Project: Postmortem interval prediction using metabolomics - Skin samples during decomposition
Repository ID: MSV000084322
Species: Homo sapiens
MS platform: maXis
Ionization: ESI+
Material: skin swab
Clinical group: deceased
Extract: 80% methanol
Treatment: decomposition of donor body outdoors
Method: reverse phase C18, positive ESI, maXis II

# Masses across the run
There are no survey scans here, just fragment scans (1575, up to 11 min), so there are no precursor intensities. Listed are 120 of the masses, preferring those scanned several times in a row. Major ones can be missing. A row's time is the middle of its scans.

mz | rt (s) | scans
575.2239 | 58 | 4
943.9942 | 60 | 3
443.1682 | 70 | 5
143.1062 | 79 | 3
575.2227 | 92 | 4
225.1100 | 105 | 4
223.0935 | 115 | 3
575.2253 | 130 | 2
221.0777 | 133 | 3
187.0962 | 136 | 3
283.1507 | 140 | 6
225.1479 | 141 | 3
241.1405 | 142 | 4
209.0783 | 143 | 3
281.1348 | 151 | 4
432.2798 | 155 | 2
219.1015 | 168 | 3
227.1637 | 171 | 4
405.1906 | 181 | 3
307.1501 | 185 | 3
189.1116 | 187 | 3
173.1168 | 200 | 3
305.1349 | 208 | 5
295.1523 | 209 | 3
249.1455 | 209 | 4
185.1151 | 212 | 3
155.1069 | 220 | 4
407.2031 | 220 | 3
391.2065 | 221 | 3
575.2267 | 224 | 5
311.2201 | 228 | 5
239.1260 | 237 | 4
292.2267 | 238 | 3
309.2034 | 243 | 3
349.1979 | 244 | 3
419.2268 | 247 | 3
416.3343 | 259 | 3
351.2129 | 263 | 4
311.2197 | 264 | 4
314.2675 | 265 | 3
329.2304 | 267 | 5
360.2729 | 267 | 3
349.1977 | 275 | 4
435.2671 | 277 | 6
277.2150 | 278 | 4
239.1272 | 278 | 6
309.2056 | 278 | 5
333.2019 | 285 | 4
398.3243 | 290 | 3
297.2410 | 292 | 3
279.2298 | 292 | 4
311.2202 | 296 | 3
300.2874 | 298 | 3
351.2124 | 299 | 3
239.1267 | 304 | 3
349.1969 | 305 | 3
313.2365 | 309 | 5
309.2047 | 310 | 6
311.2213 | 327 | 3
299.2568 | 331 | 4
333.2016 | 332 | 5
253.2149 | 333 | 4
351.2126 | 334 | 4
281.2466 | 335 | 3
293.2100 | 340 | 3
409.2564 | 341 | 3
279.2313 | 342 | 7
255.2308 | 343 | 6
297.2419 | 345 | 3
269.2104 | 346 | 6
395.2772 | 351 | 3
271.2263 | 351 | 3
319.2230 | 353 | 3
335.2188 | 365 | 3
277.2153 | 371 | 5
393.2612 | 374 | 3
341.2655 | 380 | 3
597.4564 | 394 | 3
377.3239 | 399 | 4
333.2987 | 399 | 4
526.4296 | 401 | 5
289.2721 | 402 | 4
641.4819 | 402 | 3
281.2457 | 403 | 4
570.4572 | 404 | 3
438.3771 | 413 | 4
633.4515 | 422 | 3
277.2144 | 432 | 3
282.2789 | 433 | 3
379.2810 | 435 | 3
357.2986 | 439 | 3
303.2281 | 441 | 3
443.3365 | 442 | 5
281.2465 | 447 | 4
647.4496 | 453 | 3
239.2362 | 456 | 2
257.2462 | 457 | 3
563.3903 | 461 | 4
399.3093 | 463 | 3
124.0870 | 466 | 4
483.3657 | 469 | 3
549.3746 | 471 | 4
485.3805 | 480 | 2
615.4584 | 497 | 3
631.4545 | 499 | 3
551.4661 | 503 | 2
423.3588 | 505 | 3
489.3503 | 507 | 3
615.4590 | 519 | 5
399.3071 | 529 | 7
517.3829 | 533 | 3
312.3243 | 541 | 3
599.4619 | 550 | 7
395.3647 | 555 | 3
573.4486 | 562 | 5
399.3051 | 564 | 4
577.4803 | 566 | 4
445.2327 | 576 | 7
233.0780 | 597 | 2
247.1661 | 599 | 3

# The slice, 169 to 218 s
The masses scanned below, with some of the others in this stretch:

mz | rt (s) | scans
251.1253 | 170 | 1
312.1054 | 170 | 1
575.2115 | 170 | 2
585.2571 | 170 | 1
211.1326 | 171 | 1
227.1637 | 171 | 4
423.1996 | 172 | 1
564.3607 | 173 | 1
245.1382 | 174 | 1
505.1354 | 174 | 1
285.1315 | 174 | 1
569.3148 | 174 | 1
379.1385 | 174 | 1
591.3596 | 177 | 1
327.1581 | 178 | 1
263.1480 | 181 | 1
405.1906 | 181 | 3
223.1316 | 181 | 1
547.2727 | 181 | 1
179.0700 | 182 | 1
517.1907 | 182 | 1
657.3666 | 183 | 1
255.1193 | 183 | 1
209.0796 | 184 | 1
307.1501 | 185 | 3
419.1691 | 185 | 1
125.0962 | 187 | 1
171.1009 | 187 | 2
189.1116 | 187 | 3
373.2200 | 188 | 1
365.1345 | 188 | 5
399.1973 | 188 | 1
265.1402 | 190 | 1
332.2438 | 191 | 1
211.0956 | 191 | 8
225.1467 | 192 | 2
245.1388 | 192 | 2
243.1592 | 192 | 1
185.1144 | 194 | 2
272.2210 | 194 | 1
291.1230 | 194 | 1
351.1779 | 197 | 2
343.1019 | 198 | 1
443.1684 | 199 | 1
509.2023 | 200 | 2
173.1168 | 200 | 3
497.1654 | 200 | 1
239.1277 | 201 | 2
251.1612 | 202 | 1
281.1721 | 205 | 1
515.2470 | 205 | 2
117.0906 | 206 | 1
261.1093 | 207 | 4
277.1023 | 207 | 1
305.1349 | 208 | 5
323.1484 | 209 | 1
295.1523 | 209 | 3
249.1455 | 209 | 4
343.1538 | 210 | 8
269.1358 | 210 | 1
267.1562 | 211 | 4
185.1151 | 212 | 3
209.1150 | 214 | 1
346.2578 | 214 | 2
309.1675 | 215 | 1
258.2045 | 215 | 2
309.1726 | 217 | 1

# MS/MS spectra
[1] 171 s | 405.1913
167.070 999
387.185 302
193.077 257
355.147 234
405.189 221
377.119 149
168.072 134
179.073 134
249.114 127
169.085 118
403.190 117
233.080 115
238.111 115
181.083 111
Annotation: Ion formula probably C22H29O7+. A better scan would help confirm this.

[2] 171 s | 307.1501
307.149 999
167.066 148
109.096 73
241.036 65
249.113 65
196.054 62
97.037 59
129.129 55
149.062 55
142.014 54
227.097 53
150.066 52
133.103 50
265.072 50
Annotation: Fragments with one fitting formula: 129.129 C8H17O+. No formula scored well. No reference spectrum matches.

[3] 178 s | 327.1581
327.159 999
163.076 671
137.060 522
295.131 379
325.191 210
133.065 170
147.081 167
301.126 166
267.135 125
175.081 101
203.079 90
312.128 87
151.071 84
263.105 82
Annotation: The ion is C20H23O4+. Confidence 1.00.
Candidates for C20H26O6 [M+H-2H2O]+, with the chance of each: Secoisolariciresinol, COc1cc(CC(CO)C(CO)Cc2ccc(O)c(OC)c2)ccc1O: 0.24; other: 0.76
Peak formulas, by exact mass: 327.159 = precursor; 295.131 = C19H19O3+; 263.105 = C18H15O2+; 163.076 = C10H11O2+; 147.081 = C10H11O+; 137.060 = C8H9O2+; 133.065 = C9H9O+

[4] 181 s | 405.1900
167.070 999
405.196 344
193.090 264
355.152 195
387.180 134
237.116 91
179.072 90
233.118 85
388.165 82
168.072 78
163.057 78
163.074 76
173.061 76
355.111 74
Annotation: The ion is C22H29O7+. A better scan would help confirm this. Confidence 0.91.
Candidates, with the chance of each: 5,5'-Dimethoxysecoisolariciresinol, COc1cc(CC(CO)C(CO)Cc2cc(OC)c(O)c(OC)c2)cc(OC)c1O as [M+H-H2O]+: 0.15; COc1cc(CCC(=O)c2c(O)cc(O)c(CCC(C)C)c2O)cc(OC)c1O as [M+H]+: 0.05; other: 0.80
Peak formulas, by exact mass: 387.180 = C22H27O6+; 355.152 = C21H23O5+; 233.118 = C14H17O3+; 173.061 = C11H9O2+; 167.070 = C9H11O3+; 163.074 = C10H11O2+

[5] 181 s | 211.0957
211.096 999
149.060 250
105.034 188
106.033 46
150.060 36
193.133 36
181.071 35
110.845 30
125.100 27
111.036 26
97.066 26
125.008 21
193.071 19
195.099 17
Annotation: [M+H]+ of C11H14O4; best candidate, uncertain: 2-(2-Hydroxyethoxy)ethyl benzoate, O=C(OCCOCCO)c1ccccc1. A better scan would help confirm this. Confidence 0.52.
Candidates for C11H14O4 [M+H]+, with the chance of each: 2-(2-Hydroxyethoxy)ethyl benzoate, O=C(OCCOCCO)c1ccccc1: 0.52; 2-(1-hydroxyethoxy)ethyl benzoate, CC(O)OCCOC(=O)c1ccccc1: 0.03; other: 0.45
Peak formulas, by exact mass: 211.096 = precursor; 149.060 = C9H9O2+; 105.034 = C7H5O+; 97.066 = C6H9O+

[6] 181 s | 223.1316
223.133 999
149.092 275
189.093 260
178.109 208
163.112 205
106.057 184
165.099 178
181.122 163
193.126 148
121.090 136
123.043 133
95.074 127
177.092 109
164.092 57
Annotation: Ion formula probably C13H19O3+. The call may need more than this one scan.

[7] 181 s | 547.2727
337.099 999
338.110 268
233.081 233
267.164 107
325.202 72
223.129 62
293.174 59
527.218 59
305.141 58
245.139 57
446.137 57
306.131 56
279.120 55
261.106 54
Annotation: The ion is C24H44NaO12+. Another ion of the same compound would help confirm this. Much of the strong signal is not assigned to this ion.

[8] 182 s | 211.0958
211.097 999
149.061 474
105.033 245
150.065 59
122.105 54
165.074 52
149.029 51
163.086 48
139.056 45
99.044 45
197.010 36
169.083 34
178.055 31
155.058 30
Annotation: Likely 2-(2-Hydroxyethoxy)ethyl benzoate, O=C(OCCOCCO)c1ccccc1 (C11H14O4, [M+H]+). Confidence 0.77. Class: Benzene and substituted derivatives. A better scan would help confirm this.
Candidates for C11H14O4 [M+H]+, with the chance of each: 2-(2-Hydroxyethoxy)ethyl benzoate, O=C(OCCOCCO)c1ccccc1: 0.77; other: 0.23
Peak formulas, by exact mass: 211.097 = precursor; 149.061 = C9H9O2+ (*CCOC(=O)c1ccccc1); 139.056 = C11H7+; 105.033 = C7H5O+ benzoyl; 99.044 = C5H7O2+

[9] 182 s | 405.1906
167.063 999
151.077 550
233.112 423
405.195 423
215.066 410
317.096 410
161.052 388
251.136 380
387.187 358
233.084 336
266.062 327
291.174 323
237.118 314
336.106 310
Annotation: Ion formula probably C22H29O7+. A better scan would help confirm this. Much of the strong signal is not assigned to this ion.

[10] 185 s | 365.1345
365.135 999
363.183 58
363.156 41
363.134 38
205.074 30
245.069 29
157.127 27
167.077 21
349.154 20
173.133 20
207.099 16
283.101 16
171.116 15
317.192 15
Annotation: The ion is C20H22NaO5+. Another ion of the same compound would help confirm this.

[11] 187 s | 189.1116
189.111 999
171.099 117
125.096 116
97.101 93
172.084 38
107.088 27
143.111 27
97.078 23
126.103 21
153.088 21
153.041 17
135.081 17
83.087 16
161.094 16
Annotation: The ion is C9H17O4+. A better scan would help confirm this.

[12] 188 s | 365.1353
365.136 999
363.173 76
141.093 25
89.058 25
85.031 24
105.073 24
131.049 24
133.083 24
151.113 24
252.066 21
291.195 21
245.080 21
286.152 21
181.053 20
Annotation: Ion formula probably C20H22NaO5+. Another ion of the same compound would help confirm this.

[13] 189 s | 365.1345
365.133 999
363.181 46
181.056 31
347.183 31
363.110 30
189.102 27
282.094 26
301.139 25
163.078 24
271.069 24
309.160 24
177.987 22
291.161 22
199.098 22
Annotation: The ion is C20H22NaO5+. Another ion of the same compound would help confirm this.

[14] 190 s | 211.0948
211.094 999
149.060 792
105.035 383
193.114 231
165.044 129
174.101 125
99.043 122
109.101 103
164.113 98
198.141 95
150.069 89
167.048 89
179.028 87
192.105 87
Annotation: The ion is C9H16NaO4+. Another ion of the same compound would help confirm this.

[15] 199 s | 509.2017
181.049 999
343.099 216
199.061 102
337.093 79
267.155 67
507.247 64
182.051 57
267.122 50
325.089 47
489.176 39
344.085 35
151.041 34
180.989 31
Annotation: Ion C25H33O11+, likely [M+H]+ of C25H32O11; structure open. Confidence 0.92. Class: Tannins.
Peak formulas, by exact mass: 337.093 = C16H17O8+; 325.089 = C15H17O8+; 267.122 = C14H19O5+; 199.061 = C9H11O5+; 181.049 = C9H9O4+

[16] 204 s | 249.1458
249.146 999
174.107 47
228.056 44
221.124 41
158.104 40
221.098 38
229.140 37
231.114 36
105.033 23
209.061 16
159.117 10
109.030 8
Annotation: Ion formula probably C15H21O3+. A better scan would help confirm this.

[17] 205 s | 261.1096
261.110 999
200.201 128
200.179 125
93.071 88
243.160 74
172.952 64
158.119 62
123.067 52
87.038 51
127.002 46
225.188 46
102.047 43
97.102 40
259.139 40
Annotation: The ion is C13H18NaO4+. Another ion of the same compound would help confirm this.

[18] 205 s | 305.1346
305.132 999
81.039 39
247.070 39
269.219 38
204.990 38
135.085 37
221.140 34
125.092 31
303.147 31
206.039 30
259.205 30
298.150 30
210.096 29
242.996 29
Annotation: Ion formula probably C15H22NaO5+. Another ion of the same compound would help confirm this.

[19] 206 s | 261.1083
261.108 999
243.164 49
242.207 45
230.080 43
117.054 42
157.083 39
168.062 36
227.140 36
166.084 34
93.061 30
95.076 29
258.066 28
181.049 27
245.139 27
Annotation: Ion formula probably C13H18NaO4+. Another ion of the same compound would help confirm this.

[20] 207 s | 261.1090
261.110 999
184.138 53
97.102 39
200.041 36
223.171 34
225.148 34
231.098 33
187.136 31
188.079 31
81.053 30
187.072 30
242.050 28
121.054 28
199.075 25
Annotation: Ion formula probably C13H18NaO4+. Another ion of the same compound would help confirm this.

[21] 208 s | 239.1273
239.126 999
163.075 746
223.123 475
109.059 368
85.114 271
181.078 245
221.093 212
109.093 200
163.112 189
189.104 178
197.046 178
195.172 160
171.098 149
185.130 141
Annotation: Ion formula probably C13H19O4+. A better scan would help confirm this.

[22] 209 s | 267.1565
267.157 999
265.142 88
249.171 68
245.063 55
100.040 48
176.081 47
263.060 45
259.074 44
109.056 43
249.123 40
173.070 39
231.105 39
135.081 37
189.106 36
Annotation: Ion formula probably C15H23O4+. A better scan would help confirm this.

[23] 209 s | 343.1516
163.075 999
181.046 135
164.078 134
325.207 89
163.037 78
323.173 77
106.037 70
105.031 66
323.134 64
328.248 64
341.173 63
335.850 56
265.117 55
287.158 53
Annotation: Likely Di(propylene glycol) dibenzoate, CC(COCC(C)OC(=O)c1ccccc1)OC(=O)c1ccccc1 (C20H22O5, [M+H]+). Confidence 0.83.
Candidates for C20H22O5 [M+H]+, with the chance of each: Di(propylene glycol) dibenzoate, CC(COCC(C)OC(=O)c1ccccc1)OC(=O)c1ccccc1: 0.83; other: 0.17
Peak formulas, by exact mass: 163.075 = C10H11O2+ (*CC(C)OC(=O)c1ccccc1)

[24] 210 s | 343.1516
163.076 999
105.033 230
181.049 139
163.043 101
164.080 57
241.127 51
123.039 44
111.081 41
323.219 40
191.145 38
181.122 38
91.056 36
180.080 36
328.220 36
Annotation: [M+H]+ of C20H22O5; best candidate, uncertain: Di(propylene glycol) dibenzoate, CC(COCC(C)OC(=O)c1ccccc1)OC(=O)c1ccccc1. Confidence 0.54.
Candidates for C20H22O5 [M+H]+, with the chance of each: Di(propylene glycol) dibenzoate, CC(COCC(C)OC(=O)c1ccccc1)OC(=O)c1ccccc1: 0.54; 2-(2-benzoyloxypropoxy)propyl benzoate, CC(COC(=O)c1ccccc1)OCC(C)OC(=O)c1ccccc1: 0.08; 3-(3-benzoyloxypropoxy)propyl benzoate, O=C(OCCCOCCCOC(=O)c1ccccc1)c1ccccc1: 0.06; other: 0.32
Peak formulas, by exact mass: 181.049 = C9H9O4+; 163.076 = C10H11O2+; 111.081 = C7H11O+; 105.033 = C7H5O+

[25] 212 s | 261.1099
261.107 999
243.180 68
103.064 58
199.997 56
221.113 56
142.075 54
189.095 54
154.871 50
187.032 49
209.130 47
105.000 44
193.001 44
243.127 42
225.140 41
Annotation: Ion formula probably C13H18NaO4+. Another ion of the same compound would help confirm this.

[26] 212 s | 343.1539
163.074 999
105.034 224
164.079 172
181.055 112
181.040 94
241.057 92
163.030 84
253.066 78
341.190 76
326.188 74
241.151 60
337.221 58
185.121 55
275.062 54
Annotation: Likely Di(propylene glycol) dibenzoate, CC(COCC(C)OC(=O)c1ccccc1)OC(=O)c1ccccc1 or a close isomer (C20H22O5, [M+H]+). Confidence 0.74.
Candidates for C20H22O5 [M+H]+, with the chance of each: Di(propylene glycol) dibenzoate, CC(COCC(C)OC(=O)c1ccccc1)OC(=O)c1ccccc1: 0.43; 2-(2-benzoyloxypropoxy)propyl benzoate, CC(COC(=O)c1ccccc1)OCC(C)OC(=O)c1ccccc1: 0.06; other: 0.51
Peak formulas, by exact mass: 163.074 = C10H11O2+; 105.034 = C7H5O+

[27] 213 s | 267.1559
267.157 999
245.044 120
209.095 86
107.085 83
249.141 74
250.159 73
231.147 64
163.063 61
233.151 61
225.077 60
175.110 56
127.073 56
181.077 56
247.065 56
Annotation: Ion formula probably C15H23O4+. A better scan would help confirm this.

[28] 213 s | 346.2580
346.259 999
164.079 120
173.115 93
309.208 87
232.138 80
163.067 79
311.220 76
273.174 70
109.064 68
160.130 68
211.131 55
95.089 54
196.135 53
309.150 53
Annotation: Ion formula probably C18H36NO5+. A better scan would help confirm this.

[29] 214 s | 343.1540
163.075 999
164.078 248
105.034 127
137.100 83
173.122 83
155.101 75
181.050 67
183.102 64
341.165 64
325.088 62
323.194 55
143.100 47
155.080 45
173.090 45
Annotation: Likely Di(propylene glycol) dibenzoate, CC(COCC(C)OC(=O)c1ccccc1)OC(=O)c1ccccc1 (C20H22O5, [M+H]+). Confidence 0.80.
Candidates for C20H22O5 [M+H]+, with the chance of each: Di(propylene glycol) dibenzoate, CC(COCC(C)OC(=O)c1ccccc1)OC(=O)c1ccccc1: 0.80; 2-(2-benzoyloxypropoxy)propyl benzoate, CC(COC(=O)c1ccccc1)OCC(C)OC(=O)c1ccccc1: 0.03; other: 0.17
Peak formulas, by exact mass: 183.102 = C10H15O3+; 181.050 = C9H9O4+; 163.075 = C10H11O2+ (*CC(C)OC(=O)c1ccccc1); 105.034 = C7H5O+ benzoyl

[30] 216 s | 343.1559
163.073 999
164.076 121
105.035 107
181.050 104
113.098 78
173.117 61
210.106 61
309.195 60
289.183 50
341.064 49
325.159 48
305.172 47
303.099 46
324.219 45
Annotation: Ion formula probably C20H23O5+. Much of the strong signal is not assigned to this ion.

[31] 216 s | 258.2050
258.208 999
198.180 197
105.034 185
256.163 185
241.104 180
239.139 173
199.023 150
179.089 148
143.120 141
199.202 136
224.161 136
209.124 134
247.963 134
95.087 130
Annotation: Ion formula probably C14H28NO3+. A better scan would help confirm this.

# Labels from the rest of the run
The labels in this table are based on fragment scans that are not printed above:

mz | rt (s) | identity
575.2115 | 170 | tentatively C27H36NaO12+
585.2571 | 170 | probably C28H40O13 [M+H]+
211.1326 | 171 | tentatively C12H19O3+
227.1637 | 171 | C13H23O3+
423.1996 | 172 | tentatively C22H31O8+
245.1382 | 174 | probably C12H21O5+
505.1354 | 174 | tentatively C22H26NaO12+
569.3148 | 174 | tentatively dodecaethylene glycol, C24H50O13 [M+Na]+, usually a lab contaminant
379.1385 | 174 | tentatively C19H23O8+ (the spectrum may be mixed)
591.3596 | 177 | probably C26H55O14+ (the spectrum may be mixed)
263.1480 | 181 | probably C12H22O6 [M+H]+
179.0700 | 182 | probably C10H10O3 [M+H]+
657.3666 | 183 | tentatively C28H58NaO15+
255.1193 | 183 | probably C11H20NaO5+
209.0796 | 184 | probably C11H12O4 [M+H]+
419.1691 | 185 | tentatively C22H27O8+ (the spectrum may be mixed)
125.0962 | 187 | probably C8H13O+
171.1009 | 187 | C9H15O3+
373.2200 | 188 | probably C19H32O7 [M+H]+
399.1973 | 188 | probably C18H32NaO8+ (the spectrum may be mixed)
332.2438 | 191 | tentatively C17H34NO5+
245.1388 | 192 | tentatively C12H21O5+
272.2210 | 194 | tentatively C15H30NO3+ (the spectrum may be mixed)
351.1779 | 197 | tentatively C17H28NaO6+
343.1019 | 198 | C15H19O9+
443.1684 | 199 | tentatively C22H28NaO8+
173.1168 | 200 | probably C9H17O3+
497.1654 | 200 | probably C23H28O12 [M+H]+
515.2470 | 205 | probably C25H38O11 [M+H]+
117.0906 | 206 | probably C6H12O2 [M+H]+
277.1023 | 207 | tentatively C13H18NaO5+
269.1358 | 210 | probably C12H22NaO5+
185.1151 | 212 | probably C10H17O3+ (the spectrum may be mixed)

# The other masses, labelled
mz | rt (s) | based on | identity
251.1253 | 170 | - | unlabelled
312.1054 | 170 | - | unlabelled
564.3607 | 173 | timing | probably [M+NH4]+ of the molecule that gives 569.3148 (tentatively dodecaethylene glycol), usually a lab contaminant
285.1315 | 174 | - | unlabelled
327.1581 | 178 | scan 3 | C20H23O4+
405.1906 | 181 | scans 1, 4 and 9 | tentatively C22H29O7+
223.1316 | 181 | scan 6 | tentatively C13H19O3+
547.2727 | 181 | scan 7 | probably C24H44NaO12+ (the spectrum may be mixed)
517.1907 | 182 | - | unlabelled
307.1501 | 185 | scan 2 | unlabelled
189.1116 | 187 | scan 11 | probably C9H17O4+
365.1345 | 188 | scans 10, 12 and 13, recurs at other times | probably C20H22NaO5+ (perhaps background, or a peak's tail)
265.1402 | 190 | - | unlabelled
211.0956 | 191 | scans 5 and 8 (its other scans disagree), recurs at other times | likely 2-(2-Hydroxyethoxy)ethyl benzoate, C11H14O4 [M+H]+, usually a lab contaminant (perhaps background, or a peak's tail)
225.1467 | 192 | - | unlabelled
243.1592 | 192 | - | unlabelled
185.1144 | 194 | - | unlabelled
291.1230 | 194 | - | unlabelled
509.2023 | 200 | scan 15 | probably C25H32O11 [M+H]+
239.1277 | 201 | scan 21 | tentatively C13H19O4+
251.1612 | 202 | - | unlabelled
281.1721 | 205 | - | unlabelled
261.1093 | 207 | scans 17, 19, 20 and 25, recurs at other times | probably C13H18NaO4+ (perhaps background, or a peak's tail)
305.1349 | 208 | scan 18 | tentatively C15H22NaO5+
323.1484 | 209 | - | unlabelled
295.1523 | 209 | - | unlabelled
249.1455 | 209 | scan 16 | tentatively C15H21O3+
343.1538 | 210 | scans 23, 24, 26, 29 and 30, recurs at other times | likely Di(propylene glycol) dibenzoate, C20H22O5 [M+H]+, usually a lab contaminant (perhaps background, or a peak's tail)
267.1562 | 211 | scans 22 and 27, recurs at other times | tentatively C15H23O4+ (perhaps background, or a peak's tail)
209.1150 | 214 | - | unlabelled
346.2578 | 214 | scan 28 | tentatively C18H36NO5+
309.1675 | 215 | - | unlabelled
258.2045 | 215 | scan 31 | tentatively C14H28NO3+
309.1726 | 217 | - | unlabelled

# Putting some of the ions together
- At 174 s, 2 masses probably come from one molecule, tentatively dodecaethylene glycol (C24H50O13), usually a lab contaminant: 569.3148 [M+Na]+ and 564.3607 [M+NH4]+.